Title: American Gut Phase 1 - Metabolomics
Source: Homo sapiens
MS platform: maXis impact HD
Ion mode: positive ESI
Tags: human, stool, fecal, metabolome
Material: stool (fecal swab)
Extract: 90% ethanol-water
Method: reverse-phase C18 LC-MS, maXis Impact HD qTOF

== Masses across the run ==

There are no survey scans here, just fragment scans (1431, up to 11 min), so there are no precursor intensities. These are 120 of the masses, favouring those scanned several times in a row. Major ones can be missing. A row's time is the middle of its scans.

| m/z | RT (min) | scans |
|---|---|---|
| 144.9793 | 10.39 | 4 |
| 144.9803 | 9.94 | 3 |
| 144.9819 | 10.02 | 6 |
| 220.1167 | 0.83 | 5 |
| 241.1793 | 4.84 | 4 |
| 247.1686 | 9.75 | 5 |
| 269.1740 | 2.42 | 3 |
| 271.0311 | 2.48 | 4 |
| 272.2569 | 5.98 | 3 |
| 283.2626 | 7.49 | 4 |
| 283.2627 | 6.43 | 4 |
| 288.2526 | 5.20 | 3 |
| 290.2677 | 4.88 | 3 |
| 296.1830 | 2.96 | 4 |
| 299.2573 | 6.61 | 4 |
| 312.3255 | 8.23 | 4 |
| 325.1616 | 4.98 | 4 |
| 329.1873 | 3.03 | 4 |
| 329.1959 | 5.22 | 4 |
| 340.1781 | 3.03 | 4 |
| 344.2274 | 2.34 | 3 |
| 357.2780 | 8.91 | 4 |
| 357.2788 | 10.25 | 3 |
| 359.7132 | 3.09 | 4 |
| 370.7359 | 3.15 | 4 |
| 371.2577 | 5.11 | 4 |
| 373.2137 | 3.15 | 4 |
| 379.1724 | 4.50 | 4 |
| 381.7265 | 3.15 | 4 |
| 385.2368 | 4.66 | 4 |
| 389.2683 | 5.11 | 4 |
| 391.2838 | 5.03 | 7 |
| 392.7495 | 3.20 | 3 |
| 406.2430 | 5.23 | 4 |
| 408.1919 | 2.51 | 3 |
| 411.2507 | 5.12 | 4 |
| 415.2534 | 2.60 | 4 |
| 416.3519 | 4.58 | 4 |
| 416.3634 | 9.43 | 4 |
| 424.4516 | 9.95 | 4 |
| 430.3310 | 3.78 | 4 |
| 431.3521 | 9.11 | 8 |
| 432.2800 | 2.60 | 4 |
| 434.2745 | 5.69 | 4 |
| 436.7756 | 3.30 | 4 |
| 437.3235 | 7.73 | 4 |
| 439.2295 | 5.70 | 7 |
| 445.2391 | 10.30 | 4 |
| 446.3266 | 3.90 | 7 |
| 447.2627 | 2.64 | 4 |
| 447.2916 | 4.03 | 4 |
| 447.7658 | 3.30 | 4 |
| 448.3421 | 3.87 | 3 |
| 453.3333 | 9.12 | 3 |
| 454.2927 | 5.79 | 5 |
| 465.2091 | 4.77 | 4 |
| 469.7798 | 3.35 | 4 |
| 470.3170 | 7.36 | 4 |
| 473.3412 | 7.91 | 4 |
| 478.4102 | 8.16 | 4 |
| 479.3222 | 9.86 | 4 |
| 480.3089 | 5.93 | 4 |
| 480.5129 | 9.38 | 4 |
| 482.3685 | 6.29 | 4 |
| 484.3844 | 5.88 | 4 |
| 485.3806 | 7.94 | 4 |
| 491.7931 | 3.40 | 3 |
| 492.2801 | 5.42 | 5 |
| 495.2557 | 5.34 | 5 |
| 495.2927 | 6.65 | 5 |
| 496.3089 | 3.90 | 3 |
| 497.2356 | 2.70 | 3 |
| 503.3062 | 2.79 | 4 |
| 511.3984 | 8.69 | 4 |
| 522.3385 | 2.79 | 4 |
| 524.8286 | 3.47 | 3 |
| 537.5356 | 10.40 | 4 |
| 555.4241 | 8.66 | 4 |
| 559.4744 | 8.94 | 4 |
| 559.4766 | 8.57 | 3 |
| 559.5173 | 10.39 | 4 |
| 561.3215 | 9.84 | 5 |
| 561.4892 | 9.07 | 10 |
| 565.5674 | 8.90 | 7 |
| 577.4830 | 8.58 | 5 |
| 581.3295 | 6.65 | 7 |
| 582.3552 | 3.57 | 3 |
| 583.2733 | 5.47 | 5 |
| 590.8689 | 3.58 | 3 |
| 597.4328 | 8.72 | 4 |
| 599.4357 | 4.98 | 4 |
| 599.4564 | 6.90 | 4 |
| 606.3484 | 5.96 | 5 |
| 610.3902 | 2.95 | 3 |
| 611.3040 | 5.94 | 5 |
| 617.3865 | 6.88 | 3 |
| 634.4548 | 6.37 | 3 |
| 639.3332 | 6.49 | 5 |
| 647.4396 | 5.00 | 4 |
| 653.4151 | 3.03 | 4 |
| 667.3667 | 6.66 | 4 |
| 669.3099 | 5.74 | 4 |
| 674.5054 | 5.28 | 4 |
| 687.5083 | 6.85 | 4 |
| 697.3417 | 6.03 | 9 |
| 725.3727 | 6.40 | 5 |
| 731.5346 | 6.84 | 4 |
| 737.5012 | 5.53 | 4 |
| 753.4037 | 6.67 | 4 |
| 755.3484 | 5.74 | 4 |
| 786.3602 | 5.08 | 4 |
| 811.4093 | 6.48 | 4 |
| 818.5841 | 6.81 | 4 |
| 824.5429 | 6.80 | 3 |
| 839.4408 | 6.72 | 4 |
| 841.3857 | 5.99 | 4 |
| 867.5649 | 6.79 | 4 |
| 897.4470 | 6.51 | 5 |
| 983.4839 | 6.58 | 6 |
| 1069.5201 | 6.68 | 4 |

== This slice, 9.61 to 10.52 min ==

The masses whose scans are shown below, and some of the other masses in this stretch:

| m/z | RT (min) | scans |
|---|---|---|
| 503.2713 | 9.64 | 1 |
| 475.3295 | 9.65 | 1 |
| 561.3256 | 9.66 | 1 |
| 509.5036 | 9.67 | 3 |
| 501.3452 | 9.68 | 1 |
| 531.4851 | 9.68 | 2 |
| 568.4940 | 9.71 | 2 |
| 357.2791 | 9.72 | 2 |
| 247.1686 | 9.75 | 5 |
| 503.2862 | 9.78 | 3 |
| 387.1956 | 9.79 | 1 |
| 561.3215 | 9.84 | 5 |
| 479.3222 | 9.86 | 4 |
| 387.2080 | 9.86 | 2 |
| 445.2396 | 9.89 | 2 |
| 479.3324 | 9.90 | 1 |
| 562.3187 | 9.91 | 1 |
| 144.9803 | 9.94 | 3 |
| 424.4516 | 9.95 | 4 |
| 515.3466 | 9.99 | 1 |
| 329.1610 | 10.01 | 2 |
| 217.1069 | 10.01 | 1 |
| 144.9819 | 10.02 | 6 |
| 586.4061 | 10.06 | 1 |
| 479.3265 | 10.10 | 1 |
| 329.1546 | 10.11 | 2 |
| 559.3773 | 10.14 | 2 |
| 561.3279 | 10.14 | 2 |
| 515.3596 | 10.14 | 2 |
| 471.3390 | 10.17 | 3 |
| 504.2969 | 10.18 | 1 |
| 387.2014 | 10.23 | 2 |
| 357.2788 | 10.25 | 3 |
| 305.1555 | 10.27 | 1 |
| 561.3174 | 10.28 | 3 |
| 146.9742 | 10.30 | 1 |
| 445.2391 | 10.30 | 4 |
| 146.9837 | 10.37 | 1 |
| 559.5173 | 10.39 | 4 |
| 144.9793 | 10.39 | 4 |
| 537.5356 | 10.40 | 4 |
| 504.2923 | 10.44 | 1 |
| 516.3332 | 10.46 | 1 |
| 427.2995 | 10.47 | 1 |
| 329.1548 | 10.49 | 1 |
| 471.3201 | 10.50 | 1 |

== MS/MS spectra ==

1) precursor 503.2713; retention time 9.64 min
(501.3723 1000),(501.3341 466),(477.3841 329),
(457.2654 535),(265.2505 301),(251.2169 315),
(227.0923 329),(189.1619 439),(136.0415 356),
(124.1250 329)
Precursor loses CH2O2 to 457.2654. No formula scored well. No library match.

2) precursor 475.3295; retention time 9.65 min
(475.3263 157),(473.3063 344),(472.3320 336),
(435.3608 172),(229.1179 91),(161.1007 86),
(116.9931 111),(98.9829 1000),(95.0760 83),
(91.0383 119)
Fragments with one fitting formula: 91.0383 C3H7O3+. No formula scored well. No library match.

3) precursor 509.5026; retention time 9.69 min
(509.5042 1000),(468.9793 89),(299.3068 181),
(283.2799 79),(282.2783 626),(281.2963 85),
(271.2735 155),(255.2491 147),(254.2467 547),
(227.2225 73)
[M+H]+ of C32H64N2O2; a weak lead is N-[2-(tetradecanoylamino)ethyl]hexadecanamide, CCCCCCCCCCCCCCCC(=O)NCCNC(=O)CCCCCCCCCCCCC or something close to it.
Peak formulas, by exact mass:
- m/z 254.2467 C16H32NO+
- m/z 271.2735 C16H35N2O+
- m/z 281.2963 C18H37N2+
- m/z 282.2783 C18H36NO+
- m/z 299.3068 C18H39N2O+
- m/z 509.5042 precursor

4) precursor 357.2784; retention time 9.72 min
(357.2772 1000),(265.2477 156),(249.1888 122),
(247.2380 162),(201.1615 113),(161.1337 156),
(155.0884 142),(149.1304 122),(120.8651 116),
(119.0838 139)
Best ion formula, uncertain: C24H37O2+. A better scan would help confirm this.

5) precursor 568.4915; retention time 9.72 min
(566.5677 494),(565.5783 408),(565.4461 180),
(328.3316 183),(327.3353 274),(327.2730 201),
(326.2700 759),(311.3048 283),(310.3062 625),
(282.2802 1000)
Best ion formula, uncertain: C34H66NO5+. A better scan would help confirm this.

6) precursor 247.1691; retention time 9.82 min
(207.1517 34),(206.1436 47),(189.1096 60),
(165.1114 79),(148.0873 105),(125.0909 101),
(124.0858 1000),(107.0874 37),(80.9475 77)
The ion is C16H23O2+. A better scan would help confirm this. Much of the strong signal is not assigned to this ion.

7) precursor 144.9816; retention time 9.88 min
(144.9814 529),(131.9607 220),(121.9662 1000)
Likely formula C2H6ClO3P ([M+H]+, ion C2H7ClO3P+). Much of the strong signal is not assigned to this ion.

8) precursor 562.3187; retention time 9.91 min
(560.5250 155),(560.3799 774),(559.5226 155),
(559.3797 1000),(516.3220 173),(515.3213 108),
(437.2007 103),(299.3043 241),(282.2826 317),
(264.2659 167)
No formula scored well. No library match.

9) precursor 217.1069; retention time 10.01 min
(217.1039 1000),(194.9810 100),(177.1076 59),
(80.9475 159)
Likely inorganic or metal-containing ion. A better scan would help confirm this.

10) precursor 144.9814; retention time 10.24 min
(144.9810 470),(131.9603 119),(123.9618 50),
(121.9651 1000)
Likely inorganic or metal-containing ion.

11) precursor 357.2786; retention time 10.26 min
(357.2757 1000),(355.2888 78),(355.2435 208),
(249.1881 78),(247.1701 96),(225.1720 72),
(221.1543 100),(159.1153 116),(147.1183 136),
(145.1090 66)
Best ion formula, uncertain: C24H37O2+.

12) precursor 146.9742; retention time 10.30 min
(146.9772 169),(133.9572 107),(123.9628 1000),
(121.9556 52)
Likely inorganic or metal-containing ion.

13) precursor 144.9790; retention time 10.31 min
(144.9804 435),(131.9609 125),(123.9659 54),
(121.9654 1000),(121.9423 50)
Likely inorganic or metal-containing ion.

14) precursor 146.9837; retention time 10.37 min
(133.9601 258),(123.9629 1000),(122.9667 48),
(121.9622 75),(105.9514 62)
Likely inorganic or metal-containing ion.

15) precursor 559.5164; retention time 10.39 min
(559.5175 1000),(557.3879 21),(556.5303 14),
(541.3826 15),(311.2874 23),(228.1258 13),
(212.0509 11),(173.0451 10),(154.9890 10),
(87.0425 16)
Best ion formula, uncertain: C34H68N2NaO2+. Another ion of the same compound would help confirm this.

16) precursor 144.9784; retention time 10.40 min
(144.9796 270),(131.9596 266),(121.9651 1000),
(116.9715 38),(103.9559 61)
Likely inorganic or metal-containing ion.

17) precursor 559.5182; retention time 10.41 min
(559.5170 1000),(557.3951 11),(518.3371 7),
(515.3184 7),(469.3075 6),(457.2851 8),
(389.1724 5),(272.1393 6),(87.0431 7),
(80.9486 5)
Best ion formula, uncertain: C34H68N2NaO2+. Another ion of the same compound would help confirm this.

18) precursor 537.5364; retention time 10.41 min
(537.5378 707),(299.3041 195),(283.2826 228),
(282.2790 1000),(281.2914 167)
[M+H]+ of C34H68N2O2; a weak lead is N-[2-(hexadecanoylamino)ethyl]hexadecanamide, CCCCCCCCCCCCCCCC(=O)NCCNC(=O)CCCCCCCCCCCCCCC or something close to it. Class: Fatty Acyls. A better scan would help confirm this.
Peak formulas, by exact mass:
- m/z 282.2790 C18H36NO+
- m/z 299.3041 C18H39N2O+
- m/z 537.5378 precursor

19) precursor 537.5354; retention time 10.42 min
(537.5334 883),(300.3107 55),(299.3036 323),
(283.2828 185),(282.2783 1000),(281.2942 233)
[M+H]+ of C34H68N2O2; a weak lead is N-[2-(hexadecanoylamino)ethyl]hexadecanamide, CCCCCCCCCCCCCCCC(=O)NCCNC(=O)CCCCCCCCCCCCCCC or something close to it. Class: Fatty Acyls.
Peak formulas, by exact mass:
- m/z 281.2942 C18H37N2+
- m/z 282.2783 C18H36NO+
- m/z 299.3036 C18H39N2O+
- m/z 537.5334 precursor

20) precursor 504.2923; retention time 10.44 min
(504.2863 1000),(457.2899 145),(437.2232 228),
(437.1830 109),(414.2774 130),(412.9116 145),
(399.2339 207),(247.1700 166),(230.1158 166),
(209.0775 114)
Best ion formula, uncertain: C26H43NNaO7+.

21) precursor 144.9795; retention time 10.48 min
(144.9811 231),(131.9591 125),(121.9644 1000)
Likely inorganic or metal-containing ion.

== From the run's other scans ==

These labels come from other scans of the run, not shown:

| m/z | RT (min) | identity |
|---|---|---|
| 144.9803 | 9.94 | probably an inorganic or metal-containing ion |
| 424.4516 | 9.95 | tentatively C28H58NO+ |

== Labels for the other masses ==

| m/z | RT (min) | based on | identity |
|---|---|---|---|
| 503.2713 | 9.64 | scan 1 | no label |
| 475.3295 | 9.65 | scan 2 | no label |
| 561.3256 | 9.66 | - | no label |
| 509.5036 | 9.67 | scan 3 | tentatively N-[2-(tetradecanoylamino)ethyl]hexadecanamide or an isomer, C32H64N2O2 [M+H]+, usually a lab contaminant |
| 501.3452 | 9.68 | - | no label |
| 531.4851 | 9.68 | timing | probably [M+Na]+ of the molecule that gives 509.5036 (C32H64N2O2), usually a lab contaminant |
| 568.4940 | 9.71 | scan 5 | tentatively C34H66NO5+ |
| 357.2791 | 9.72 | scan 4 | tentatively C24H37O2+ |
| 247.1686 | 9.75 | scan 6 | probably C16H23O2+ (the spectrum may be mixed) |
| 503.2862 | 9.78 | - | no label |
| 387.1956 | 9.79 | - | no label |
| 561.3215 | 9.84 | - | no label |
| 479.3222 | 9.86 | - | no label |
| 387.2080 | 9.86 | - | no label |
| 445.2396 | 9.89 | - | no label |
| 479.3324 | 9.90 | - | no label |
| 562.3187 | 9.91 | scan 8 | no label |
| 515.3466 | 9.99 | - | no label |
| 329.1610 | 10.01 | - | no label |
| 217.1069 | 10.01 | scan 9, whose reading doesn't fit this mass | no label |
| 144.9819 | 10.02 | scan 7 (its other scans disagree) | probably C2H6ClO3P [M+H]+ (the spectrum may be mixed) |
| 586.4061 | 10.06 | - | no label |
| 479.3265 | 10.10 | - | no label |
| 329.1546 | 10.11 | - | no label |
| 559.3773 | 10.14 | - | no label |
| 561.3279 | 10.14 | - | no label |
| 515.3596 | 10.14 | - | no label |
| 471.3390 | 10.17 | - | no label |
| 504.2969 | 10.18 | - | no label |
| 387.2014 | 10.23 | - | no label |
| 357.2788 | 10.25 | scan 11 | tentatively C24H37O2+ |
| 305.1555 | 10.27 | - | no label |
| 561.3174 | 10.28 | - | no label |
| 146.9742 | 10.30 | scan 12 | probably an inorganic or metal-containing ion |
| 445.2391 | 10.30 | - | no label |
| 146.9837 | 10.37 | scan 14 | probably an inorganic or metal-containing ion |
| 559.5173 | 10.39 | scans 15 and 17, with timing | probably [M+Na]+ of the molecule that gives 537.5356 (tentatively N-[2-(hexadecanoylamino)ethyl]hexadecanamide or an isomer), usually a lab contaminant |
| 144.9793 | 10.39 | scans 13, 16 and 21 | probably an inorganic or metal-containing ion |
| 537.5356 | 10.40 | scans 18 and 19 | tentatively N-[2-(hexadecanoylamino)ethyl]hexadecanamide or an isomer, C34H68N2O2 [M+H]+, usually a lab contaminant |
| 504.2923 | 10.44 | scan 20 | tentatively C26H43NNaO7+ |
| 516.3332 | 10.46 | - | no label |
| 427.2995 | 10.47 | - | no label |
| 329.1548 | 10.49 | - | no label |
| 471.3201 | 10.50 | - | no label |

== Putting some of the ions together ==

- At 9.67 min, 2 masses probably come from one molecule, tentatively N-[2-(tetradecanoylamino)ethyl]hexadecanamide or an isomer (C32H64N2O2), usually a lab contaminant: 509.5036 [M+H]+ and 531.4851 [M+Na]+.
- At 10.40 min, 2 masses probably come from one molecule, tentatively N-[2-(hexadecanoylamino)ethyl]hexadecanamide or an isomer (C34H68N2O2), usually a lab contaminant: 537.5356 [M+H]+ and 559.5173 [M+Na]+.